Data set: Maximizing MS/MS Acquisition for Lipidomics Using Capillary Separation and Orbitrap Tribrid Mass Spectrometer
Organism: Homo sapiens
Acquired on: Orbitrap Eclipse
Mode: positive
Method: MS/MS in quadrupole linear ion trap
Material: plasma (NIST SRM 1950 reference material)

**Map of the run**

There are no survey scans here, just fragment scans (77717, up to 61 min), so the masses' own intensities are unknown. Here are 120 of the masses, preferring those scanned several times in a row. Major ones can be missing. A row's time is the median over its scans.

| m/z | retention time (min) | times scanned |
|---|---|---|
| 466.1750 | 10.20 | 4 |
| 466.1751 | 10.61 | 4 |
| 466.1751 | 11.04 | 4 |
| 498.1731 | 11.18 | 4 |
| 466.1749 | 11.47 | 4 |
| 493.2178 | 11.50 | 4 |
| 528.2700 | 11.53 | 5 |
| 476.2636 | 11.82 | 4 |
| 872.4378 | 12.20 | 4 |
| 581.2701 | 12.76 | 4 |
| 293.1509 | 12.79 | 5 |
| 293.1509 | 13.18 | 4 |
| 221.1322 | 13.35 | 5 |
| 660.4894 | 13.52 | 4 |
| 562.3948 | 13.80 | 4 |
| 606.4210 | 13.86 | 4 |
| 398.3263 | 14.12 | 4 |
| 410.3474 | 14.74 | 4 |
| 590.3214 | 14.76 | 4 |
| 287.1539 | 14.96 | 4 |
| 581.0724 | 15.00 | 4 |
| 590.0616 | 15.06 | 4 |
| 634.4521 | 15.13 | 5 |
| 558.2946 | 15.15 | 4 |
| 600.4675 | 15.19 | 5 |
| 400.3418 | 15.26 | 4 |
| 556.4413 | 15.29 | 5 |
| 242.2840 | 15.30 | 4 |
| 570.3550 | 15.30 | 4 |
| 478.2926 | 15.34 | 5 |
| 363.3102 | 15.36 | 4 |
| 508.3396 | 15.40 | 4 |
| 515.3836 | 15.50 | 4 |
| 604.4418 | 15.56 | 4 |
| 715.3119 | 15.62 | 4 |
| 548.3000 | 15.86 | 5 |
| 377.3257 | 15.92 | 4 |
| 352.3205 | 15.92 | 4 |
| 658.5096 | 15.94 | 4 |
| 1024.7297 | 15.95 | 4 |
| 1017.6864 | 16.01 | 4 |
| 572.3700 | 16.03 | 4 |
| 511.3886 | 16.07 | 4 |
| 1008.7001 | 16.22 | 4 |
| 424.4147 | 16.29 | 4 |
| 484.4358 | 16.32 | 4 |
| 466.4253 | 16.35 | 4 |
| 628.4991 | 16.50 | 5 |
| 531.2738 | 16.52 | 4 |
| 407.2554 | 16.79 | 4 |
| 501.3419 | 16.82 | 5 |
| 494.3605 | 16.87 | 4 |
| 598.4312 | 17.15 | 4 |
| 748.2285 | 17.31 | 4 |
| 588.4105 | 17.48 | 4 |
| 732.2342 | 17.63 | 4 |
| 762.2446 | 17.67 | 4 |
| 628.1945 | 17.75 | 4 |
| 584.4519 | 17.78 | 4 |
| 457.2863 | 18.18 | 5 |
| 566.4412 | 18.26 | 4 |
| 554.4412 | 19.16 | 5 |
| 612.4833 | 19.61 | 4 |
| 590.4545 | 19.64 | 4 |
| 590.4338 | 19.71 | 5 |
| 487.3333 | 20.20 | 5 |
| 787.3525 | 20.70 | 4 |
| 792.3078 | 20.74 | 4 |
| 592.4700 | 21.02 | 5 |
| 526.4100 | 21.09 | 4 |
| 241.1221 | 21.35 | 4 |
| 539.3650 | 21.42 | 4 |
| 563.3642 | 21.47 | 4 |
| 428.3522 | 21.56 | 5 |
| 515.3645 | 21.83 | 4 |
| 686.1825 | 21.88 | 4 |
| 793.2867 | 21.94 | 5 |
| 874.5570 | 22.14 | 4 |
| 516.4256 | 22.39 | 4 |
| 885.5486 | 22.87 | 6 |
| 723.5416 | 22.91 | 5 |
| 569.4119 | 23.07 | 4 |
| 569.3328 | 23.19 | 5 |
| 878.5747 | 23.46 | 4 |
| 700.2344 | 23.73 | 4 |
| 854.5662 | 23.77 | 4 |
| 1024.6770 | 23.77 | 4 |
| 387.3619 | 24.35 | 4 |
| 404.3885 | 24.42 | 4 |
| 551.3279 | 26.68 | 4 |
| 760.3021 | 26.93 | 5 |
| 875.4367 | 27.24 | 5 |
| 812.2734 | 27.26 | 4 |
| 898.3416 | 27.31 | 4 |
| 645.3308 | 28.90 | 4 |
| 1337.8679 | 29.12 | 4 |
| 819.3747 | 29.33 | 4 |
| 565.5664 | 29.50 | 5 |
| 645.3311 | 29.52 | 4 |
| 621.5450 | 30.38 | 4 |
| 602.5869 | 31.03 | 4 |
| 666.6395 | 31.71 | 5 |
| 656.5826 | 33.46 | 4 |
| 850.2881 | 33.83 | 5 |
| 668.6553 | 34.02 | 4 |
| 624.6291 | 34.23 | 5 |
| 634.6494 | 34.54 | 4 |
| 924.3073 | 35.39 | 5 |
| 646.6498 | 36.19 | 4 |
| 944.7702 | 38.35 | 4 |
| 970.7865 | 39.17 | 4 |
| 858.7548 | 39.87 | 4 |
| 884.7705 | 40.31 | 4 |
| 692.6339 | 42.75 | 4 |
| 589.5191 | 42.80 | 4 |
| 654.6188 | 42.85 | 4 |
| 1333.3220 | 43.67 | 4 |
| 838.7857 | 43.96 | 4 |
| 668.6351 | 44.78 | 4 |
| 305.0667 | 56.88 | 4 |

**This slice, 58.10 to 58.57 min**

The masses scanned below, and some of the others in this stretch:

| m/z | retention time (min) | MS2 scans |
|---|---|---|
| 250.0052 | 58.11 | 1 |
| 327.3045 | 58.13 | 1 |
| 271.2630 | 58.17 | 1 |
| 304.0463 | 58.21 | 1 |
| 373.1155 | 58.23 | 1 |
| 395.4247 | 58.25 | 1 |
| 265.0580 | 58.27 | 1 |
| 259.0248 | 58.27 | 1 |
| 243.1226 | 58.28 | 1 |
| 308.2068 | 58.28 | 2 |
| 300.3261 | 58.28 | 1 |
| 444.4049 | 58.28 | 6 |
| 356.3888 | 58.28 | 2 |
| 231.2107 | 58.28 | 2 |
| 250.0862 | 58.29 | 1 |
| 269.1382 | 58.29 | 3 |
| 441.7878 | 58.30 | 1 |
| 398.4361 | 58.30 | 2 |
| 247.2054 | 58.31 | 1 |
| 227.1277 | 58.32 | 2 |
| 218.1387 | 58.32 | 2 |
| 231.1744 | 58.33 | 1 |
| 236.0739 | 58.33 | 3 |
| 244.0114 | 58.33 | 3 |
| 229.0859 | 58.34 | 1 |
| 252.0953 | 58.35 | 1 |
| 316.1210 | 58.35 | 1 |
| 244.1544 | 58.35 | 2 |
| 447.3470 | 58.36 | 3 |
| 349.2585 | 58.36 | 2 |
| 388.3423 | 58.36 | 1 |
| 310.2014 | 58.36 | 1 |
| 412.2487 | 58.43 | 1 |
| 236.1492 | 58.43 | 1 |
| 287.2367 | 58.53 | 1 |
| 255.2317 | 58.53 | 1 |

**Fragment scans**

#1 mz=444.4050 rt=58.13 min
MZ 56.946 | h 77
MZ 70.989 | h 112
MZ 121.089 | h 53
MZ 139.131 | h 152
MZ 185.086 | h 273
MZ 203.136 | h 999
Ion formula C26H54NO4+; adduct and structure open. This scan alone may not settle the call. Some main peaks are unassigned, so the spectrum may be mixed.

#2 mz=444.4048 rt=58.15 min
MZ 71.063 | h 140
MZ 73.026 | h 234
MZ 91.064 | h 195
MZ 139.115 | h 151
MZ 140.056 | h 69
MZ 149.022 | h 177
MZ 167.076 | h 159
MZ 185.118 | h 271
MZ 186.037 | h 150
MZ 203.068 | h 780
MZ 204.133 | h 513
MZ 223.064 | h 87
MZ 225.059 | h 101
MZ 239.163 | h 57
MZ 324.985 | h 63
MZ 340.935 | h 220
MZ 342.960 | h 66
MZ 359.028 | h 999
Tentative composition C26H54NO4+. Some main peaks are unassigned, so the spectrum may be mixed.

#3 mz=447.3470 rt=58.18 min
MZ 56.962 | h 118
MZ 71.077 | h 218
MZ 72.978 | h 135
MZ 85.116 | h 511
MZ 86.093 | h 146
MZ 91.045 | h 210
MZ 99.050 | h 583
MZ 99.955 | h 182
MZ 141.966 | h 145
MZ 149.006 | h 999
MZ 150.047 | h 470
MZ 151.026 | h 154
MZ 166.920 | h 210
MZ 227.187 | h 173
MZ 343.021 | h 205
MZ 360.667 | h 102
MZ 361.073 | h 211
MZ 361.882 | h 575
Tentative composition C28H47O4+. This scan alone may not settle the call. Some main peaks are unassigned, so the spectrum may be mixed.

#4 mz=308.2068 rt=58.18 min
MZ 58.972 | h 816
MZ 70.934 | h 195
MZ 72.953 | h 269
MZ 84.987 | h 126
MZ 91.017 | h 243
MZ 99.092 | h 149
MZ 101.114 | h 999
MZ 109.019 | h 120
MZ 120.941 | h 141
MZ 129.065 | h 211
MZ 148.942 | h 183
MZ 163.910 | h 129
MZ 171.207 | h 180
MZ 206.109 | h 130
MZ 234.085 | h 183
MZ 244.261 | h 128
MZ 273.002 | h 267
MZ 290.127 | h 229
No formula scored well. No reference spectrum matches.

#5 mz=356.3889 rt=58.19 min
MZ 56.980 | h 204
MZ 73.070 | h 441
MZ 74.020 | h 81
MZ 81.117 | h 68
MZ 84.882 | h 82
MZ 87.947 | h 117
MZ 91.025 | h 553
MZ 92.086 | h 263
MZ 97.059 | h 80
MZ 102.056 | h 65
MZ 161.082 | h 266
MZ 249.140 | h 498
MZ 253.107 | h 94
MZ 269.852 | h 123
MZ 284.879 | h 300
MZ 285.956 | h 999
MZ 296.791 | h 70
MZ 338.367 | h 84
No formula scored well. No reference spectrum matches.

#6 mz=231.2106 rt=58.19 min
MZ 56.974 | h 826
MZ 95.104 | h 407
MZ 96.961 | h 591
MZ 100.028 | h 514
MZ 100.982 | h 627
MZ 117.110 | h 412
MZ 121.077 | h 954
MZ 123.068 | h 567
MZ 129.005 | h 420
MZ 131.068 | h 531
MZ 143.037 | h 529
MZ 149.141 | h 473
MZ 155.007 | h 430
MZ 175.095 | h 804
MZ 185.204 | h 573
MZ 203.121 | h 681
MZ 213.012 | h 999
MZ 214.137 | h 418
Neutral losses: CH2O2 to 185.204. No formula scored well. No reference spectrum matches.

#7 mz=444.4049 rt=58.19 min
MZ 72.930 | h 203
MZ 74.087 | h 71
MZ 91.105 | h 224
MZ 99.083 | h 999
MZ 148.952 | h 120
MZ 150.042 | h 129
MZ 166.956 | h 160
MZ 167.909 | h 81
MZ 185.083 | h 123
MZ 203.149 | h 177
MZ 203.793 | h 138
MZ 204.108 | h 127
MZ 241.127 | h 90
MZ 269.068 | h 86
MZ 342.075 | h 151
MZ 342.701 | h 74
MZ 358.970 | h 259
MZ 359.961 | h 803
Ion formula C26H54NO4+; adduct and structure open. This scan alone may not settle the call. Some main peaks are unassigned, so the spectrum may be mixed.

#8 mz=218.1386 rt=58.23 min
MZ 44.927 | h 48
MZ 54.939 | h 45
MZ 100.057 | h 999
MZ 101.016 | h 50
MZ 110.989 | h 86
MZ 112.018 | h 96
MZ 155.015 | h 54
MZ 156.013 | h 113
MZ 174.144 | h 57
Tentative composition C10H20NO4+. Some main peaks are unassigned, so the spectrum may be mixed.

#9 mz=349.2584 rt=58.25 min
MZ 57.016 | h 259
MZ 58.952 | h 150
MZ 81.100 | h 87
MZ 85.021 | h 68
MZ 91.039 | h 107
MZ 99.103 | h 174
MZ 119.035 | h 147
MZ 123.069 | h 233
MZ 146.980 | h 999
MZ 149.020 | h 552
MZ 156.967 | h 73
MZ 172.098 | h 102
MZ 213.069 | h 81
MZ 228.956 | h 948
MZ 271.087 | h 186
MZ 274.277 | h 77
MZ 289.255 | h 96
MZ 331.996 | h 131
No formula scored well. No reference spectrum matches.

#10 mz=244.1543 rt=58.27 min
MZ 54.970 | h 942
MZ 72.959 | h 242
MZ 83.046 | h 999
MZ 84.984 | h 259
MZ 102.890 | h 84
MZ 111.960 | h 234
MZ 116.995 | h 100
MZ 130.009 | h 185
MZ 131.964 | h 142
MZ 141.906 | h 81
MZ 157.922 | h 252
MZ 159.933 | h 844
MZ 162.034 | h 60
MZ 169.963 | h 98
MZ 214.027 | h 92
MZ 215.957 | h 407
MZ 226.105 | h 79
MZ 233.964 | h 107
Tentative composition C12H22NO4+. Some main peaks are unassigned, so the spectrum may be mixed.

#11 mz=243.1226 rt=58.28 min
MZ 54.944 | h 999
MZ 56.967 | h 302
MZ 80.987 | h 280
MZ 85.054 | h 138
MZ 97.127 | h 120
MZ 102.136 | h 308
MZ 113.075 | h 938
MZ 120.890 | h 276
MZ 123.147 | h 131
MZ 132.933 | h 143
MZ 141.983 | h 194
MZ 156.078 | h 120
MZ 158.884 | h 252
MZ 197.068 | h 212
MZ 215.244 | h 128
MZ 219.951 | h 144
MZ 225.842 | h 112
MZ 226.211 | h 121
Tentative composition C12H19O5+. Another ion of the same compound would help confirm this. Some main peaks are unassigned, so the spectrum may be mixed.

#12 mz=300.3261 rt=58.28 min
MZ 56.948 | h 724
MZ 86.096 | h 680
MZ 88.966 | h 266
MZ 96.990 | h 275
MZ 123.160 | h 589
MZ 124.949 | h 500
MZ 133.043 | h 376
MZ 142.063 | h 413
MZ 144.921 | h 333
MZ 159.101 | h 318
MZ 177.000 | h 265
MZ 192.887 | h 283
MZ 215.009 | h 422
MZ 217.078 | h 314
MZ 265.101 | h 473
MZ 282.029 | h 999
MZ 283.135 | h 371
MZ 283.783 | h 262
No formula scored well. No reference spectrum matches.

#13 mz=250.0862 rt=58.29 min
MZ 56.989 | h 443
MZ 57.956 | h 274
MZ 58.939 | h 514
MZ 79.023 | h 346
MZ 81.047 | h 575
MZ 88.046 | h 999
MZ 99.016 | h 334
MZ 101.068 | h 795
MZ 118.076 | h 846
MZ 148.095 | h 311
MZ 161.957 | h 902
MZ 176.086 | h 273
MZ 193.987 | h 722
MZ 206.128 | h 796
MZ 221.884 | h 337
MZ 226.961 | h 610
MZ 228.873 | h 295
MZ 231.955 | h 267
Neutral losses: C2H2O3 to 176.086. No formula scored well. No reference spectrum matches.

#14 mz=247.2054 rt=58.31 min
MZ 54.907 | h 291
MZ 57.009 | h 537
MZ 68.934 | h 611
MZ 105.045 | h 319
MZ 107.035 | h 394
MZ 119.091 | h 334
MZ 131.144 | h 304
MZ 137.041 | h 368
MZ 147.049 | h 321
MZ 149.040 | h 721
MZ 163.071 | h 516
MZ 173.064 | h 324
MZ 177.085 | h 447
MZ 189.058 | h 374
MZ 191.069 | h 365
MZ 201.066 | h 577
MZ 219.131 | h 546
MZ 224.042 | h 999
No formula scored well. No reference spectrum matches.

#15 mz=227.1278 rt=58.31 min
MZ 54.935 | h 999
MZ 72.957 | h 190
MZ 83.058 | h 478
Ion formula C12H19O4+; adduct and structure open. This scan alone may not settle the call. Some main peaks are unassigned, so the spectrum may be mixed.

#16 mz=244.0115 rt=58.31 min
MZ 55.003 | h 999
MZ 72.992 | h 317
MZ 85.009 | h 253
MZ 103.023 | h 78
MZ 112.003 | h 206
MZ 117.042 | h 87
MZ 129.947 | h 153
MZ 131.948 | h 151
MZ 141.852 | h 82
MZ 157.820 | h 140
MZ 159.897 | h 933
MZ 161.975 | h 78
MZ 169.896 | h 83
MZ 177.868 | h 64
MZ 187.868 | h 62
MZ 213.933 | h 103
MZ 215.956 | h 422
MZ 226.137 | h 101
No formula scored well. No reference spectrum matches.

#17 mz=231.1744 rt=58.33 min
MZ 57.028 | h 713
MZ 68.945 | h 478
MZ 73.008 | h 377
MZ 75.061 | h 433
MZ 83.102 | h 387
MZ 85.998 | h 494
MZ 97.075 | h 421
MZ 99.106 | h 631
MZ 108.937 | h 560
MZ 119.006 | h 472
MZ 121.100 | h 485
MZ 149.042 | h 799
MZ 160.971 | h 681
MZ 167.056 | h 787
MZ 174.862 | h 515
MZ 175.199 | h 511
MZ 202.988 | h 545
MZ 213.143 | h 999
Tentative composition C16H23O+. Another ion of the same compound would help confirm this.

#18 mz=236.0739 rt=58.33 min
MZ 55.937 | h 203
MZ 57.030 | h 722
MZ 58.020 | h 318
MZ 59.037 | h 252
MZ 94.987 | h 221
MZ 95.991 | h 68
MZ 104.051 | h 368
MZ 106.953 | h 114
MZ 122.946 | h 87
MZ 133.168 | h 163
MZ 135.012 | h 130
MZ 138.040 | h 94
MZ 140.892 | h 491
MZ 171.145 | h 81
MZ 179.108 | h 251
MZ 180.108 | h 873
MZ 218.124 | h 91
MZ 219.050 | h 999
Tentative composition C12H14NO2S+. This scan alone may not settle the call.

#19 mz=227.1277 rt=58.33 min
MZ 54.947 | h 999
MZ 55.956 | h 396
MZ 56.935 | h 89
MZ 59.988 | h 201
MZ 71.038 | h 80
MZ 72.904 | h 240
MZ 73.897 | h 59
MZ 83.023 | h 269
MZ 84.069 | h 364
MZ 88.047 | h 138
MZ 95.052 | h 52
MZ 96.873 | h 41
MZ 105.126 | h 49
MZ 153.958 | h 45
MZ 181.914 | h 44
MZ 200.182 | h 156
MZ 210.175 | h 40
Ion formula C12H19O4+; adduct and structure open. This scan alone may not settle the call. Some main peaks are unassigned, so the spectrum may be mixed.

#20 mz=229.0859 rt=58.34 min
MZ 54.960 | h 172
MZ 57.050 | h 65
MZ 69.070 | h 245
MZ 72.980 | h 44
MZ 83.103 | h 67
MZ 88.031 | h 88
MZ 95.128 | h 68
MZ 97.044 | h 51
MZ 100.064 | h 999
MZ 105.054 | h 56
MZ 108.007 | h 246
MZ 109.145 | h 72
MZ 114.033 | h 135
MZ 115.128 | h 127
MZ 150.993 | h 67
No formula scored well. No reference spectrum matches.

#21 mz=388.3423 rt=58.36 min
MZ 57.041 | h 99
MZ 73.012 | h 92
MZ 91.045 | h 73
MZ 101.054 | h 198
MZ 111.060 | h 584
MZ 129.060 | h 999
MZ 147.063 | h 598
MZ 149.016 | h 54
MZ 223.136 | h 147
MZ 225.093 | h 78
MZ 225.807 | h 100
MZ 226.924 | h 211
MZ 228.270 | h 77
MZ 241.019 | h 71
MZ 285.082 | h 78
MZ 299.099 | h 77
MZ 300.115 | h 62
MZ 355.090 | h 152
Tentative composition C22H46NO4+. This scan alone may not settle the call. Some main peaks are unassigned, so the spectrum may be mixed.

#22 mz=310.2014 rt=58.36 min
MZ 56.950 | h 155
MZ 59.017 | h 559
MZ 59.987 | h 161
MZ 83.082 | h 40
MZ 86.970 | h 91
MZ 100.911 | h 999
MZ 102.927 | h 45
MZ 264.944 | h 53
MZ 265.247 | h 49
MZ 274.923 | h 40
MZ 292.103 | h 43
Tentative composition C17H28NO4+. Some main peaks are unassigned, so the spectrum may be mixed.

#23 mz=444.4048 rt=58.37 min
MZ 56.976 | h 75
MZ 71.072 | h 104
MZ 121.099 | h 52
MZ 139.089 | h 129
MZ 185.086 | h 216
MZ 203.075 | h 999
Ion formula C26H54NO4+; adduct and structure open. This scan alone may not settle the call. Some main peaks are unassigned, so the spectrum may be mixed.

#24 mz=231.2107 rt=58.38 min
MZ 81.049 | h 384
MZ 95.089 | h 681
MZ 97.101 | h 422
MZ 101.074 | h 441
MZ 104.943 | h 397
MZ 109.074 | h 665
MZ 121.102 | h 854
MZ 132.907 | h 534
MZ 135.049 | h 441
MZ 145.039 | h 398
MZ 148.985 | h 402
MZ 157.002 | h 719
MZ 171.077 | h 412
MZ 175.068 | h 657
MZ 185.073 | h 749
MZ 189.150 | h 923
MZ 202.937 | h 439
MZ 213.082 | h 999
No formula scored well. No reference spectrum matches.

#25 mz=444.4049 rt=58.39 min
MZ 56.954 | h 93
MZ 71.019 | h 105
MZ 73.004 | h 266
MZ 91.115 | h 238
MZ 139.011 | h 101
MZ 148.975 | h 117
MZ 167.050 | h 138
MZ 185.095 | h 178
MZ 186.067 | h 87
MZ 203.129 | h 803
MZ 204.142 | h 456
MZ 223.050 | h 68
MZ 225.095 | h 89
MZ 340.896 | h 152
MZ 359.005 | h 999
Tentative composition C26H54NO4+. Some main peaks are unassigned, so the spectrum may be mixed.

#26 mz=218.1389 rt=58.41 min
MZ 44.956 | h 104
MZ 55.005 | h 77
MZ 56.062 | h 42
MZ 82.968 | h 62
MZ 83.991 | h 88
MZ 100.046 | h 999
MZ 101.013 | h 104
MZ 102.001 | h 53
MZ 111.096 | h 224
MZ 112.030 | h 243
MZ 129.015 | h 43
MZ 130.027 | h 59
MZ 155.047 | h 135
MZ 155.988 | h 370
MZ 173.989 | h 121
Tentative composition C10H20NO4+. Some main peaks are unassigned, so the spectrum may be mixed.

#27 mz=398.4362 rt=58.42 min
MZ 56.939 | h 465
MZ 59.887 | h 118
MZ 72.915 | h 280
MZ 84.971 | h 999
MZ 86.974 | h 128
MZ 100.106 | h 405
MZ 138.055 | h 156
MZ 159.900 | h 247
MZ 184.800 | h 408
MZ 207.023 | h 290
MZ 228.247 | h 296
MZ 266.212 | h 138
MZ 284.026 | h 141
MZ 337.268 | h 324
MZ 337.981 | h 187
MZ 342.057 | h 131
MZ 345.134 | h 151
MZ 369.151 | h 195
No formula scored well. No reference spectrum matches.

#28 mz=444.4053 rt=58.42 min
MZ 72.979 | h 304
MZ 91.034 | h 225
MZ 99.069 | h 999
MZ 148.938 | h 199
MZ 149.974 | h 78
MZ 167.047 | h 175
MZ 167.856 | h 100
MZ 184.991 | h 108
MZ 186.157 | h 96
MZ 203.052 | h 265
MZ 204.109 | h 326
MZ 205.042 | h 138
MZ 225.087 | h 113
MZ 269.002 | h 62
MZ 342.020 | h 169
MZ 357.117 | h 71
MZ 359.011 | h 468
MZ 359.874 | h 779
Ion formula C26H54NO4+; adduct and structure open. This scan alone may not settle the call. Some main peaks are unassigned, so the spectrum may be mixed.

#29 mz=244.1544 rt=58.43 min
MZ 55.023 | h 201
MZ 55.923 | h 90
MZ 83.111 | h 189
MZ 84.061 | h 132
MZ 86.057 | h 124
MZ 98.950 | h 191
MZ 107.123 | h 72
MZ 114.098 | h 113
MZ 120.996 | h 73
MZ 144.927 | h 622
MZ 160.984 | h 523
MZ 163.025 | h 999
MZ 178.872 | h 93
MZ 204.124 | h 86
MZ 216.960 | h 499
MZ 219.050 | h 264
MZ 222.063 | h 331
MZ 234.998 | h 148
Tentative composition C12H22NO4+. Some main peaks are unassigned, so the spectrum may be mixed.

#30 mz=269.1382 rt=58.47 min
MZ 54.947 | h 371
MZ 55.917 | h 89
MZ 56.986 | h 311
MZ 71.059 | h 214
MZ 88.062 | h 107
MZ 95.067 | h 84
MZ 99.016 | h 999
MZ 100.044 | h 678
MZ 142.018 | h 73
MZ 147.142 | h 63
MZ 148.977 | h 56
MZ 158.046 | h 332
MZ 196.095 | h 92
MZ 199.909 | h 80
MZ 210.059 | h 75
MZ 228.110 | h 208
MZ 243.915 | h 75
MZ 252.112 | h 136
Tentative composition C14H21O5+. Another ion of the same compound would help confirm this. Some main peaks are unassigned, so the spectrum may be mixed.

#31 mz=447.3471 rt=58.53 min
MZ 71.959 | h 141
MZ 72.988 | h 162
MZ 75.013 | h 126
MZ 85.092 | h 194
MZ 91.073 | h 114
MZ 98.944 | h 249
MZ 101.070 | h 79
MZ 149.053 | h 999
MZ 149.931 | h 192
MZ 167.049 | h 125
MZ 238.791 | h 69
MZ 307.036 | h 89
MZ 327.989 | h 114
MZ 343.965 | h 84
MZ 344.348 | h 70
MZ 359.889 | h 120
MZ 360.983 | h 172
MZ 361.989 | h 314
Tentative composition C28H47O4+. Some main peaks are unassigned, so the spectrum may be mixed.

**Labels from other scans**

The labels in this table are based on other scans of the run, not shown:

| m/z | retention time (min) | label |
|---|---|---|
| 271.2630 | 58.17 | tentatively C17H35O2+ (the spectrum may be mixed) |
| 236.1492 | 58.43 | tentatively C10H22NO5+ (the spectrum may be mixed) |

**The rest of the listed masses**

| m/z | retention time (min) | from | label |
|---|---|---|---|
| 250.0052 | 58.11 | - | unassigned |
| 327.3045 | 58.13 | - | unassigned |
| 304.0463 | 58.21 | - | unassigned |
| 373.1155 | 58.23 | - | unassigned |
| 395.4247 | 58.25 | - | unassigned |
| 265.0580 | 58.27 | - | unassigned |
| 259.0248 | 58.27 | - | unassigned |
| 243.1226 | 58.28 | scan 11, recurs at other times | tentatively C12H19O5+ (the spectrum may be mixed) (perhaps background, or a peak's tail) |
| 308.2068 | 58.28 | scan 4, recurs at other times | unassigned (perhaps background, or a peak's tail) |
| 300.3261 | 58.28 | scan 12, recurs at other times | unassigned (perhaps background, or a peak's tail) |
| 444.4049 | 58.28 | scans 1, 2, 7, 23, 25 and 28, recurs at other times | probably C26H54NO4+ (the spectrum may be mixed) (perhaps background, or a peak's tail) |
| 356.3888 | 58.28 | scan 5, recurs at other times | unassigned (perhaps background, or a peak's tail) |
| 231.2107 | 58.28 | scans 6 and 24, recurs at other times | unassigned (perhaps background, or a peak's tail) |
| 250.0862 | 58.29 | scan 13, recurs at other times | unassigned (perhaps background, or a peak's tail) |
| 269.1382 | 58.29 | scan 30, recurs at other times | tentatively C14H21O5+ (the spectrum may be mixed) (perhaps background, or a peak's tail) |
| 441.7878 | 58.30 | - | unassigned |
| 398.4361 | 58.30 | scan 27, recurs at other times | unassigned (perhaps background, or a peak's tail) |
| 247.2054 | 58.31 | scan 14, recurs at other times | unassigned (perhaps background, or a peak's tail) |
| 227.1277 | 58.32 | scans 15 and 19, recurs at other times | probably C12H19O4+ (the spectrum may be mixed) (perhaps background, or a peak's tail) |
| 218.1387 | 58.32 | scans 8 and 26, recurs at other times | tentatively C10H20NO4+ (the spectrum may be mixed) (perhaps background, or a peak's tail) |
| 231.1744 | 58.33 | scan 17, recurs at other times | tentatively C16H23O+ (perhaps background, or a peak's tail) |
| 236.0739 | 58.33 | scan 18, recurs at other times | tentatively C12H14NO2S+ (perhaps background, or a peak's tail) |
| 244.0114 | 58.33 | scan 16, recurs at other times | unassigned (perhaps background, or a peak's tail) |
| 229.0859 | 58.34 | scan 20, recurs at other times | unassigned (perhaps background, or a peak's tail) |
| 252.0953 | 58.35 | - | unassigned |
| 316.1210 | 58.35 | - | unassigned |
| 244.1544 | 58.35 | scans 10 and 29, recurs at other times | tentatively C12H22NO4+ (the spectrum may be mixed) (perhaps background, or a peak's tail) |
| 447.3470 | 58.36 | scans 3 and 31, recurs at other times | tentatively C28H47O4+ (the spectrum may be mixed) (perhaps background, or a peak's tail) |
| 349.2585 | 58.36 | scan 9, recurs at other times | unassigned (perhaps background, or a peak's tail) |
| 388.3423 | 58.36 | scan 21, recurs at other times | tentatively C22H46NO4+ (the spectrum may be mixed) (perhaps background, or a peak's tail) |
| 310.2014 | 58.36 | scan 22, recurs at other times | tentatively C17H28NO4+ (the spectrum may be mixed) (perhaps background, or a peak's tail) |
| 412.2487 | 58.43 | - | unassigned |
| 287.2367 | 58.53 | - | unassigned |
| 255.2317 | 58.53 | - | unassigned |